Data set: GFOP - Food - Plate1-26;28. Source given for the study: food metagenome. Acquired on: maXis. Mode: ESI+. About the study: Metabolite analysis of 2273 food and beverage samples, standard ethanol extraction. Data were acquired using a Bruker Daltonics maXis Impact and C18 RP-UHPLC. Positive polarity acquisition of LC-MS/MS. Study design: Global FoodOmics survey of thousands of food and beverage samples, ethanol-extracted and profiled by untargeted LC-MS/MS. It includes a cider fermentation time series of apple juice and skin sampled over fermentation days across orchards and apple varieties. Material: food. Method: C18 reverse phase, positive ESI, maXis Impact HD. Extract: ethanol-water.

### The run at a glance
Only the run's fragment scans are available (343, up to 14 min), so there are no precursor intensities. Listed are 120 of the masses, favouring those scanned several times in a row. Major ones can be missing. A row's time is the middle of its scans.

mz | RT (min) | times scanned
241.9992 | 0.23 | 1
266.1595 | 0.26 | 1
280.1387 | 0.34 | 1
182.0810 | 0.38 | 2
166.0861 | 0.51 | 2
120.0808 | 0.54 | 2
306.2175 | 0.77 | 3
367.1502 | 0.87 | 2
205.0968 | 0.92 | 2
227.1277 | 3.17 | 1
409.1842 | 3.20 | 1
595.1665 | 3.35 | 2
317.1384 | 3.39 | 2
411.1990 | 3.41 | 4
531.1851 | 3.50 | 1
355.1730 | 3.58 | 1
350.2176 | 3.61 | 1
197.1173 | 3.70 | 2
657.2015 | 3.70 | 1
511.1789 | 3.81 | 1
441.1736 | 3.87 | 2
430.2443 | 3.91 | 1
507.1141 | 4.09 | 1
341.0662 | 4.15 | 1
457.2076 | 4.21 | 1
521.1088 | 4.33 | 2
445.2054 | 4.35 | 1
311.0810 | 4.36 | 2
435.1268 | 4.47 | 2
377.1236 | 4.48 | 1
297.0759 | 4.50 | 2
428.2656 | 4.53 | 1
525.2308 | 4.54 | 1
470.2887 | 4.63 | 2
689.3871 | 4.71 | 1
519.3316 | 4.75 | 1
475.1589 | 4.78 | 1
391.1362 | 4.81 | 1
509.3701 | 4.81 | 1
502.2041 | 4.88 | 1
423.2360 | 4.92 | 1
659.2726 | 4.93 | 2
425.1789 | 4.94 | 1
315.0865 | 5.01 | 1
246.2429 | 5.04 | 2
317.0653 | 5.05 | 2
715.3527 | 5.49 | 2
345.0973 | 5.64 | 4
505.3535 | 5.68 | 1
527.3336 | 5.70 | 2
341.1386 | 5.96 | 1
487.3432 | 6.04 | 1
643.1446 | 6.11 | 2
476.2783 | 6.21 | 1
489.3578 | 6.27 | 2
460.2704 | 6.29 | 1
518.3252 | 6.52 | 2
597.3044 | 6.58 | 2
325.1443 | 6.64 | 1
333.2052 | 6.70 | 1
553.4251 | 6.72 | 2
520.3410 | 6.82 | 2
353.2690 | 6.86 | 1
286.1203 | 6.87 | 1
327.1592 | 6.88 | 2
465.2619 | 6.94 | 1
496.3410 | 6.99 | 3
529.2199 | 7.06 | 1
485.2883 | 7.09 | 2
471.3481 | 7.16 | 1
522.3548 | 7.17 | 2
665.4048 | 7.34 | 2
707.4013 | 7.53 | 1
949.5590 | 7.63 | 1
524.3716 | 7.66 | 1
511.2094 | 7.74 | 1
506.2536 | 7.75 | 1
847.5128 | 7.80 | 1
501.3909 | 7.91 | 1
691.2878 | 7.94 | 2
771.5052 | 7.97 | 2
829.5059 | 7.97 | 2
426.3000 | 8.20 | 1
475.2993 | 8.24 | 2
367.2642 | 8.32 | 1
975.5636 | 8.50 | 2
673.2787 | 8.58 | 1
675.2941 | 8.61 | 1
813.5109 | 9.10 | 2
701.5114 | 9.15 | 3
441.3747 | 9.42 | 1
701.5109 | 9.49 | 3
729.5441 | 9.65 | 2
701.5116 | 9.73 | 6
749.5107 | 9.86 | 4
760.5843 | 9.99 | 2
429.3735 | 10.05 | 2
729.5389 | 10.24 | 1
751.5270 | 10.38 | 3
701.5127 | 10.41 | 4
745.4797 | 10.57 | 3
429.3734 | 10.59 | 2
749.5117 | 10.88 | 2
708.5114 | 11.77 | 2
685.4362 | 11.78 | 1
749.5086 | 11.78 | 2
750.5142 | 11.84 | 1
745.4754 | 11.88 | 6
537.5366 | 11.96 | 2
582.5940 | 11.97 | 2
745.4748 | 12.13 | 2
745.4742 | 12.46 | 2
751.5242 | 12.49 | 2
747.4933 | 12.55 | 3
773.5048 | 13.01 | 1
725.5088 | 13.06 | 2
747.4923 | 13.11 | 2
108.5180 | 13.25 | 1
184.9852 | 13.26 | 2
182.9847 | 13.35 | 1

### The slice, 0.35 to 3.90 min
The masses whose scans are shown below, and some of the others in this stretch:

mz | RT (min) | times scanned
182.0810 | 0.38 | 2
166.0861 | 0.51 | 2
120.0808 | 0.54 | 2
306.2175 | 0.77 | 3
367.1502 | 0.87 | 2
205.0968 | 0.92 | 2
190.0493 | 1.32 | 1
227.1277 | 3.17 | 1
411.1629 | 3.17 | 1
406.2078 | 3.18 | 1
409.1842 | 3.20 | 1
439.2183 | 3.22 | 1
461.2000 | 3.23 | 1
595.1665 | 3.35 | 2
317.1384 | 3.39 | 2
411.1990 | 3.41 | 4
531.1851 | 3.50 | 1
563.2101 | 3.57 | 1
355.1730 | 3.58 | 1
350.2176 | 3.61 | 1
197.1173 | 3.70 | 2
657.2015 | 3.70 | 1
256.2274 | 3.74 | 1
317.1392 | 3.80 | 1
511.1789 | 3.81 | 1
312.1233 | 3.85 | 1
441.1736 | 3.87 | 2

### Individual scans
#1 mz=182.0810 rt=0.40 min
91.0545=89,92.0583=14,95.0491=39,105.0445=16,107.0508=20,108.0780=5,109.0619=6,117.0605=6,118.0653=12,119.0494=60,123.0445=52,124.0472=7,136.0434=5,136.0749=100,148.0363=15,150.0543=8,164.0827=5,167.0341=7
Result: [M+H]+ of C9H11NO3, probably Tyrosine, NC(Cc1ccc(O)cc1)C(=O)O. (p = 0.83). Likely class: Carboxylic acids and derivatives. This scan alone may not settle the call.
Peak assignments: 91.0545 = C7H7+ benzyl/tropylium; 95.0491 = C6H7O+ (*c1ccc(O)cc1); 118.0653 = C8H8N+; 119.0494 = C8H7O+; 123.0445 = C7H7O2+; 136.0749 = C8H10NO+ tyrosine immonium; 150.0543 = C8H8NO2+
Ranked candidates for C9H11NO3 [M+H]+: 83% Tyrosine, NC(Cc1ccc(O)cc1)C(=O)O; 17% other

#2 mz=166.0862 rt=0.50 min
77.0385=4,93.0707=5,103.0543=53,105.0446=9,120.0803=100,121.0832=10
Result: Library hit: Phenylalanine; C9H11NO2; [M+H]+; C(c1ccccc1)C(N)C(=O)O. Stereochemistry is not determined.
Peak assignments: 93.0707 = C7H9+ (*Cc1ccccc1); 103.0543 = C8H7+; 120.0803 = C8H10N+ phenylalanine immonium

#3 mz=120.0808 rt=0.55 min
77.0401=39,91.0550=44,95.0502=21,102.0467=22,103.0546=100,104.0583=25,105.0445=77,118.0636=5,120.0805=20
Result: Ion formula C8H10N+; adduct and structure open. May be an in-source fragment. (p = 1.00).
Peak assignments: 91.0550 = C7H7+; 102.0467 = C8H6+•; 103.0546 = C8H7+; 120.0805 = C8H10N+ (precursor)

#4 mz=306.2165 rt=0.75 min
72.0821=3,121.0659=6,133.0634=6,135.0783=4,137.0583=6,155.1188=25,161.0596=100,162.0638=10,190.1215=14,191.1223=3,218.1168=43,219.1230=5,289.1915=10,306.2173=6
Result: C17H28N3O2+; most likely C17H27N3O2 as [M+H]+. No structure assigned. (p = 0.98).
Peak assignments: 155.1188 = C8H15N2O+; 161.0596 = C10H9O2+; 218.1168 = C13H16NO2+; 289.1915 = C17H25N2O2+; 306.2173 = C17H28N3O2+ (precursor)
Ranked candidates for C17H27N3O2 [M+H]+: 27% COc1ccc(C=CC(=O)NCCCNCCCCN)cc1; 7% COc1ccc(C2CC(O)=NCCCNCCCCN2)cc1 (in silico); 6% 4-(4-methoxyphenyl)-1,5,9-triazacyclotridecan-2-one, COc1ccc(C2CC(=O)NCCCCNCCCN2)cc1; 3% COc1ccc(C=CC(=O)NCCCCNCCCN)cc1 (in silico); 57% other

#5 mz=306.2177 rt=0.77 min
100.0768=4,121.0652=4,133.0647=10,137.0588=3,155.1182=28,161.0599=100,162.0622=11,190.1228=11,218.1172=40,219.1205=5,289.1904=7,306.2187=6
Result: C17H28N3O2+; most likely C17H27N3O2 as [M+H]+. No structure assigned. (p = 0.98).
Peak assignments: 121.0652 = C8H9O+; 133.0647 = C9H9O+; 155.1182 = C8H15N2O+; 161.0599 = C10H9O2+; 190.1228 = C12H16NO+; 218.1172 = C13H16NO2+; 289.1904 = C17H25N2O2+; 306.2187 = C17H28N3O2+ (precursor)
Ranked candidates for C17H27N3O2 [M+H]+: 27% COc1ccc(C=CC(=O)NCCCNCCCCN)cc1; 7% COc1ccc(C2CC(O)=NCCCNCCCCN2)cc1 (in silico); 6% 4-(4-methoxyphenyl)-1,5,9-triazacyclotridecan-2-one, COc1ccc(C2CC(=O)NCCCCNCCCN2)cc1; 3% COc1ccc(C=CC(=O)NCCCCNCCCN)cc1 (in silico); 57% other

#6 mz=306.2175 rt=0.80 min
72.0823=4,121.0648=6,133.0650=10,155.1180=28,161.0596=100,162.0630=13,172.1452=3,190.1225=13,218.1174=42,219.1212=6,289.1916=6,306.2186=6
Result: C17H28N3O2+; most likely C17H27N3O2 as [M+H]+. No structure assigned. (p = 0.98).
Peak assignments: 121.0648 = C8H9O+; 133.0650 = C9H9O+; 155.1180 = C8H15N2O+; 161.0596 = C10H9O2+; 190.1225 = C12H16NO+; 218.1174 = C13H16NO2+; 289.1916 = C17H25N2O2+; 306.2186 = C17H28N3O2+ (precursor)
Ranked candidates for C17H27N3O2 [M+H]+: 27% COc1ccc(C=CC(=O)NCCCNCCCCN)cc1; 7% COc1ccc(C2CC(O)=NCCCNCCCCN2)cc1 (in silico); 6% 4-(4-methoxyphenyl)-1,5,9-triazacyclotridecan-2-one, COc1ccc(C2CC(=O)NCCCCNCCCN2)cc1; 3% COc1ccc(C=CC(=O)NCCCCNCCCN)cc1 (in silico); 57% other

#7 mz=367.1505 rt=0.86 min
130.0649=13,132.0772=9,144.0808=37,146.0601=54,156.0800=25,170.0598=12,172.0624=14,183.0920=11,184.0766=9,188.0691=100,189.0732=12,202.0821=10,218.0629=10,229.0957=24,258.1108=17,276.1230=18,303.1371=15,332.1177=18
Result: Ion formula probably C17H23N2O7+. This scan alone may not settle the call. (p = 0.72).
Peak assignments: 130.0649 = C9H8N+; 144.0808 = C10H10N+; 146.0601 = C9H8NO+; 156.0800 = C11H10N+; 170.0598 = C11H8NO+; 172.0624 = C10H8N2O+•; 183.0920 = C12H11N2+; 184.0766 = C12H10NO+; 258.1108 = C12H18O6+•; 276.1230 = C15H18NO4+

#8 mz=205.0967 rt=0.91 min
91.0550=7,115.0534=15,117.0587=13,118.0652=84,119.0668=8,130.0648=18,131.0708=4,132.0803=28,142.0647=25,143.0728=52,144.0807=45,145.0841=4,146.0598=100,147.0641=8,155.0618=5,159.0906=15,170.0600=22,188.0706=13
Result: C11H12N2O2, seen as [M+H]+. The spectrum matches Tryptophan, [nH]1cc(CC(N)C(=O)O)c2ccccc12 (MSI level 2).
Peak assignments: 91.0550 = C7H7+; 115.0534 = C9H7+; 118.0652 = C8H8N+ (*c1c[nH]c2ccccc12); 130.0648 = C9H8N+ indolylmethyl (quinolinium); 132.0803 = C9H10N+ (*Cc1c[nH]c2ccccc12); 142.0647 = C10H8N+; 143.0728 = C10H9N+•; 144.0807 = C10H10N+; 146.0598 = C9H8NO+; 170.0600 = C11H8NO+; 188.0706 = C11H10NO2+

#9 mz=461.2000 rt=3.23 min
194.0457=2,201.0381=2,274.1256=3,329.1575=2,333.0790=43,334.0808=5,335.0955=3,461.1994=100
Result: Ion formula C19H34NaO11+; adduct and structure open. (p = 0.94). Likely class: Fatty Acyls. This ion alone may not settle the call.
Peak assignments: 329.1575 = C14H26NaO7+; 333.0790 = C11H18NaO10+; 335.0955 = C11H20NaO10+; 461.1994 = C19H34NaO11+ (precursor)

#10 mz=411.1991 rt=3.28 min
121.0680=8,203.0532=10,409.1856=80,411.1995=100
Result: Ion formula probably C19H32NaO8+. This scan alone may not settle the call.

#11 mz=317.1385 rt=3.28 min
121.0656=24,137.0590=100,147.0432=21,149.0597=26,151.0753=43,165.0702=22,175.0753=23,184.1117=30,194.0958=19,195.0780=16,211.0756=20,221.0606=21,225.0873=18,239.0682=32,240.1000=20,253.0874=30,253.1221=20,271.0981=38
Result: C18H21O5+; most likely C18H20O5 as [M+H]+. No structure assigned. This scan alone may not settle the call. (p = 0.92).
Peak assignments: 121.0656 = C8H9O+; 137.0590 = C8H9O2+; 147.0432 = C9H7O2+; 149.0597 = C9H9O2+; 151.0753 = C9H11O2+; 165.0702 = C13H9+; 175.0753 = C11H11O2+; 211.0756 = C14H11O2+; 221.0606 = C15H9O2+; 240.1000 = C12H16O5+•; 253.1221 = C17H17O2+

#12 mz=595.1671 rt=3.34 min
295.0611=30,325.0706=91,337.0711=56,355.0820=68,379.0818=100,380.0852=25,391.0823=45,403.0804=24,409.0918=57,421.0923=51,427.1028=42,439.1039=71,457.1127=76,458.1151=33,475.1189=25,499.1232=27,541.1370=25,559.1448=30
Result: Putatively Vicenin 2 (C27H30O15, [M+H]+): O=c1cc(-c2ccc(O)cc2)oc2c(C3OC(CO)C(O)C(O)C3O)c(O)c(C3OC(CO)C(O)C(O)C3O)c(O)c12 The spectrum does not separate it from 5,7-dihydroxy-3-(4-hydroxyphenyl)-6,8-bis[3,4,5-trihydroxy-6-(hydroxymethyl)oxan-2-yl]chromen-4-one (O=c1c(-c2ccc(O)cc2)coc2c(C3OC(CO)C(O)C(O)C3O)c(O)c(C3OC(CO)C(O)C(O)C3O)c(O)c12).
Peak assignments: 295.0611 = C17H11O5+; 325.0706 = C18H13O6+; 337.0711 = C19H13O6+; 355.0820 = C19H15O7+; 427.1028 = C22H19O9+; 457.1127 = C23H21O10+; 499.1232 = C25H23O11+; 559.1448 = C27H27O13+

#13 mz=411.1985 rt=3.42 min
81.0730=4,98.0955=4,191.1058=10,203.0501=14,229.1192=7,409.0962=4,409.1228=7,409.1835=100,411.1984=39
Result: Ion formula probably C19H32NaO8+. This scan alone may not settle the call.

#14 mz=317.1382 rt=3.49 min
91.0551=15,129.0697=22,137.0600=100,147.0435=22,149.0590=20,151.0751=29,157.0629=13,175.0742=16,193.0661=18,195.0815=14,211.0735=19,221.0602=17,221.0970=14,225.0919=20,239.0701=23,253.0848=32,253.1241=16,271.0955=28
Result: C18H21O5+; most likely C18H20O5 as [M+H]+. No structure assigned. (p = 0.91).
Peak assignments: 91.0551 = C7H7+; 129.0697 = C10H9+; 137.0600 = C8H9O2+; 147.0435 = C9H7O2+; 149.0590 = C9H9O2+; 151.0751 = C9H11O2+; 221.0602 = C15H9O2+; 221.0970 = C16H13O+; 225.0919 = C15H13O2+; 239.0701 = C15H11O3+; 271.0955 = C16H15O4+

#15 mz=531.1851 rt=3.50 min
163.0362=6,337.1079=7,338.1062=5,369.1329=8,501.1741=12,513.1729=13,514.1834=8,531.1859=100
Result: Tentatively Clemastanin A, COc1cc(C2Oc3c(OC4OC(CO)C(O)C(O)C4O)cc(CCCO)cc3C2CO)ccc1O or a related isomer (C25H32O11, [M+Na]+). (p = 0.52).
Peak assignments: 163.0362 = C7H8NaO3+; 369.1329 = C21H21O6+; 501.1741 = C24H30NaO10+; 513.1729 = C25H30NaO10+; 531.1859 = C25H32NaO11+ (precursor)
Ranked candidates for C25H32O11 [M+Na]+: 6% Clemastanin A, COc1cc(C2Oc3c(OC4OC(CO)C(O)C(O)C4O)cc(CCCO)cc3C2CO)ccc1O; 5% Massonianoside D, COc1cc(C2Oc3c(O)cc(CCCO)cc3C2CO)ccc1OC1OC(CO)C(O)C(O)C1O; 89% other

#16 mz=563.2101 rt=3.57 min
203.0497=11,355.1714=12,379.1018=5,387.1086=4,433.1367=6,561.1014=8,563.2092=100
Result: Ion formula probably C26H36NaO12+. (p = 0.72).
Peak assignments: 355.1714 = C16H28NaO7+; 379.1018 = C18H19O9+; 563.2092 = C26H36NaO12+ (precursor)

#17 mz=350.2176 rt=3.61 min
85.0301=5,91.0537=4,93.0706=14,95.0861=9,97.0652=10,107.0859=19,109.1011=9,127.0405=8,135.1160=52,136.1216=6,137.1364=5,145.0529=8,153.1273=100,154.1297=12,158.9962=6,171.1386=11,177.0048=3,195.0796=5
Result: C16H32NO7+; most likely C16H28O7 as [M+NH4]+. No structure assigned. (p = 0.95).
Peak assignments: 93.0706 = C7H9+; 95.0861 = C7H11+; 97.0652 = C6H9O+; 107.0859 = C8H11+; 109.1011 = C8H13+; 135.1160 = C10H15+; 153.1273 = C10H17O+; 171.1386 = C10H19O2+

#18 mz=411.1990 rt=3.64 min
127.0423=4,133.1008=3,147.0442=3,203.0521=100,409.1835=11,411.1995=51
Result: C19H32NaO8+; most likely C19H32O8 as [M+Na]+. No structure assigned. (p = 0.91).
Peak assignments: 203.0521 = C6H12NaO6+; 411.1995 = C19H32NaO8+ (precursor)

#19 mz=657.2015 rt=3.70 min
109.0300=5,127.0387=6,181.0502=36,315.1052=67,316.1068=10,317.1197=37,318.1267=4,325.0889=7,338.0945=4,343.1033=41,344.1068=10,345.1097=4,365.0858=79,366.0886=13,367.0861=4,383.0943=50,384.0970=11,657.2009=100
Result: C27H38NaO17+; most likely C27H38O17 as [M+Na]+. No structure assigned. (p = 0.92).
Peak assignments: 127.0387 = C6H7O3+; 181.0502 = C9H9O4+; 315.1052 = C12H20NaO8+; 317.1197 = C12H22NaO8+; 325.0889 = C13H18NaO8+; 343.1033 = C15H19O9+; 383.0943 = C15H20NaO10+; 657.2009 = C27H38NaO17+ (precursor)

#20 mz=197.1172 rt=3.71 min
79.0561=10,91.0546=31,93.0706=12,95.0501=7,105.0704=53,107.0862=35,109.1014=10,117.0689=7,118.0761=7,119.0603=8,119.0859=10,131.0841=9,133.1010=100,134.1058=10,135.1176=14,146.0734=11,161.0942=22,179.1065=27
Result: C11H16O3, seen as [M+H]+. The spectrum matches Loliolide, CC1(C)CC(O)CC2(C)OC(=O)C=C12 (MSI level 2).
Peak assignments: 91.0546 = C7H7+; 93.0706 = C7H9+; 95.0501 = C6H7O+; 105.0704 = C8H9+; 107.0862 = C8H11+; 109.1014 = C8H13+; 117.0689 = C9H9+; 119.0859 = C9H11+; 133.1010 = C10H13+; 135.1176 = C10H15+; 146.0734 = C10H10O+•; 179.1065 = C11H15O2+

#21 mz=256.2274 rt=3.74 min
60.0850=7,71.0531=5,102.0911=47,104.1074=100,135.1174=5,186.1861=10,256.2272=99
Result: Ion formula C15H30NO2+; adduct and structure open. (p = 0.92).
Peak assignments: 102.0911 = C5H12NO+; 104.1074 = C5H14NO+; 135.1174 = C10H15+; 186.1861 = C11H24NO+; 256.2272 = C15H30NO2+ (precursor)

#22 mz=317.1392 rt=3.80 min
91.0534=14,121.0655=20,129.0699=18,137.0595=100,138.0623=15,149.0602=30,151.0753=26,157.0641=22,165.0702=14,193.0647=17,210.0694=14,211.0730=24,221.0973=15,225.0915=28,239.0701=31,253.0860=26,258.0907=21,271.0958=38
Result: C18H21O5+; most likely C18H20O5 as [M+H]+. No structure assigned. (p = 0.95).
Peak assignments: 91.0534 = C7H7+; 121.0655 = C8H9O+; 129.0699 = C10H9+; 137.0595 = C8H9O2+; 149.0602 = C9H9O2+; 151.0753 = C9H11O2+; 157.0641 = C11H9O+; 165.0702 = C13H9+; 225.0915 = C15H13O2+; 239.0701 = C15H11O3+; 253.0860 = C16H13O3+; 271.0958 = C16H15O4+

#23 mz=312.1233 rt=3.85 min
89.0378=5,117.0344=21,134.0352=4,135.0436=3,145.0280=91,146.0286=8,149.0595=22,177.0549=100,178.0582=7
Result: Ion formula C18H18NO4+; adduct and structure open. (p = 1.00).
Peak assignments: 89.0378 = C7H5+; 117.0344 = C8H5O+; 145.0280 = C9H5O2+; 149.0595 = C9H9O2+; 177.0549 = C10H9O3+

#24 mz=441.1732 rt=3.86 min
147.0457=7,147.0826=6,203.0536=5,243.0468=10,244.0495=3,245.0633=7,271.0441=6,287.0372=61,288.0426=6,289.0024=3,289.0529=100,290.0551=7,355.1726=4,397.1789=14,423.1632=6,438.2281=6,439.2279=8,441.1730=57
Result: C19H30NaO10+; most likely C19H30O10 as [M+Na]+. No structure assigned. (p = 0.95).
Peak assignments: 203.0536 = C6H12NaO6+; 243.0468 = C8H12NaO7+; 245.0633 = C8H14NaO7+; 271.0441 = C11H11O8+; 287.0372 = C9H12NaO9+; 289.0529 = C9H14NaO9+; 423.1632 = C19H28NaO9+; 441.1730 = C19H30NaO10+ (precursor)
Ranked candidates for C19H30O10 [M+Na]+: 17% CC(C)C1=CC(OC2OC(COC(=O)CC(=O)O)C(O)C(O)C2O)C(C)(O)CC1; 5% C=CC(C)(O)CCC=C(C)COC1OC(COC(=O)CC(=O)O)C(O)C(O)C1O (in silico); 78% other

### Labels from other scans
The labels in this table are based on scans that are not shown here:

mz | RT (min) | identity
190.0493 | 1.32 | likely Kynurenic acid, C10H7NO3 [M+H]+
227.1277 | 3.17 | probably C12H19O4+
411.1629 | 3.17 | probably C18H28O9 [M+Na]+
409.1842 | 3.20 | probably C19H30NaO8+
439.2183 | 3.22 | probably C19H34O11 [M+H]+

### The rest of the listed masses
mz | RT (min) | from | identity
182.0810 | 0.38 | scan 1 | likely Tyrosine, C9H11NO3 [M+H]+
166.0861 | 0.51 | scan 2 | putatively Phenylalanine, C9H11NO2 [M+H]+
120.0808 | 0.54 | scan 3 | C8H10N+
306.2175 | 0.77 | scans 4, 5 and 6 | probably C17H27N3O2 [M+H]+
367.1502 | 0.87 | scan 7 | tentatively C17H23N2O7+
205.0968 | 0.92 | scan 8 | putatively Tryptophan, C11H12N2O2 [M+H]+
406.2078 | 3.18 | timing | probably [M+NH4]+ of the molecule that gives 411.1629 (C18H28O9)
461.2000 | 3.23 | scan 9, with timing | probably [M+Na]+ of the molecule that gives 439.2183 (C19H34O11)
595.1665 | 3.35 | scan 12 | putatively Vicenin 2 or an isomer, C27H30O15 [M+H]+
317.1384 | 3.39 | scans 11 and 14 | probably C18H20O5 [M+H]+
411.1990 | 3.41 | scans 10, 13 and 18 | probably C19H32O8 [M+Na]+
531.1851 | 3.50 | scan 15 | tentatively Clemastanin A or an isomer, C25H32O11 [M+Na]+
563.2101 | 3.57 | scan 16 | tentatively C26H36NaO12+
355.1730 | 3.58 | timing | probably [M+Na]+ of the molecule that gives 350.2176 (C16H28O7)
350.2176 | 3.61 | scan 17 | probably C16H28O7 [M+NH4]+
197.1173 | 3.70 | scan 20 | putatively Loliolide, C11H16O3 [M+H]+
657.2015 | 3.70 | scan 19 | probably C27H38O17 [M+Na]+
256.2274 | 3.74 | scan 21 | C15H30NO2+
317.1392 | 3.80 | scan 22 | probably C18H20O5 [M+H]+
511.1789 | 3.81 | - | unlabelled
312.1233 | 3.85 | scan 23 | C18H18NO4+
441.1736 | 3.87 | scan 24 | probably C19H30O10 [M+Na]+

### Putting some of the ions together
- At 3.17 min, 2 masses probably come from one molecule, C18H28O9: 411.1629 [M+Na]+ and 406.2078 [M+NH4]+.
- At 3.22 min, 2 masses probably come from one molecule, C19H34O11: 439.2183 [M+H]+ and 461.2000 [M+Na]+.
- At 3.61 min, 2 masses probably come from one molecule, C16H28O7: 350.2176 [M+NH4]+ and 355.1730 [M+Na]+.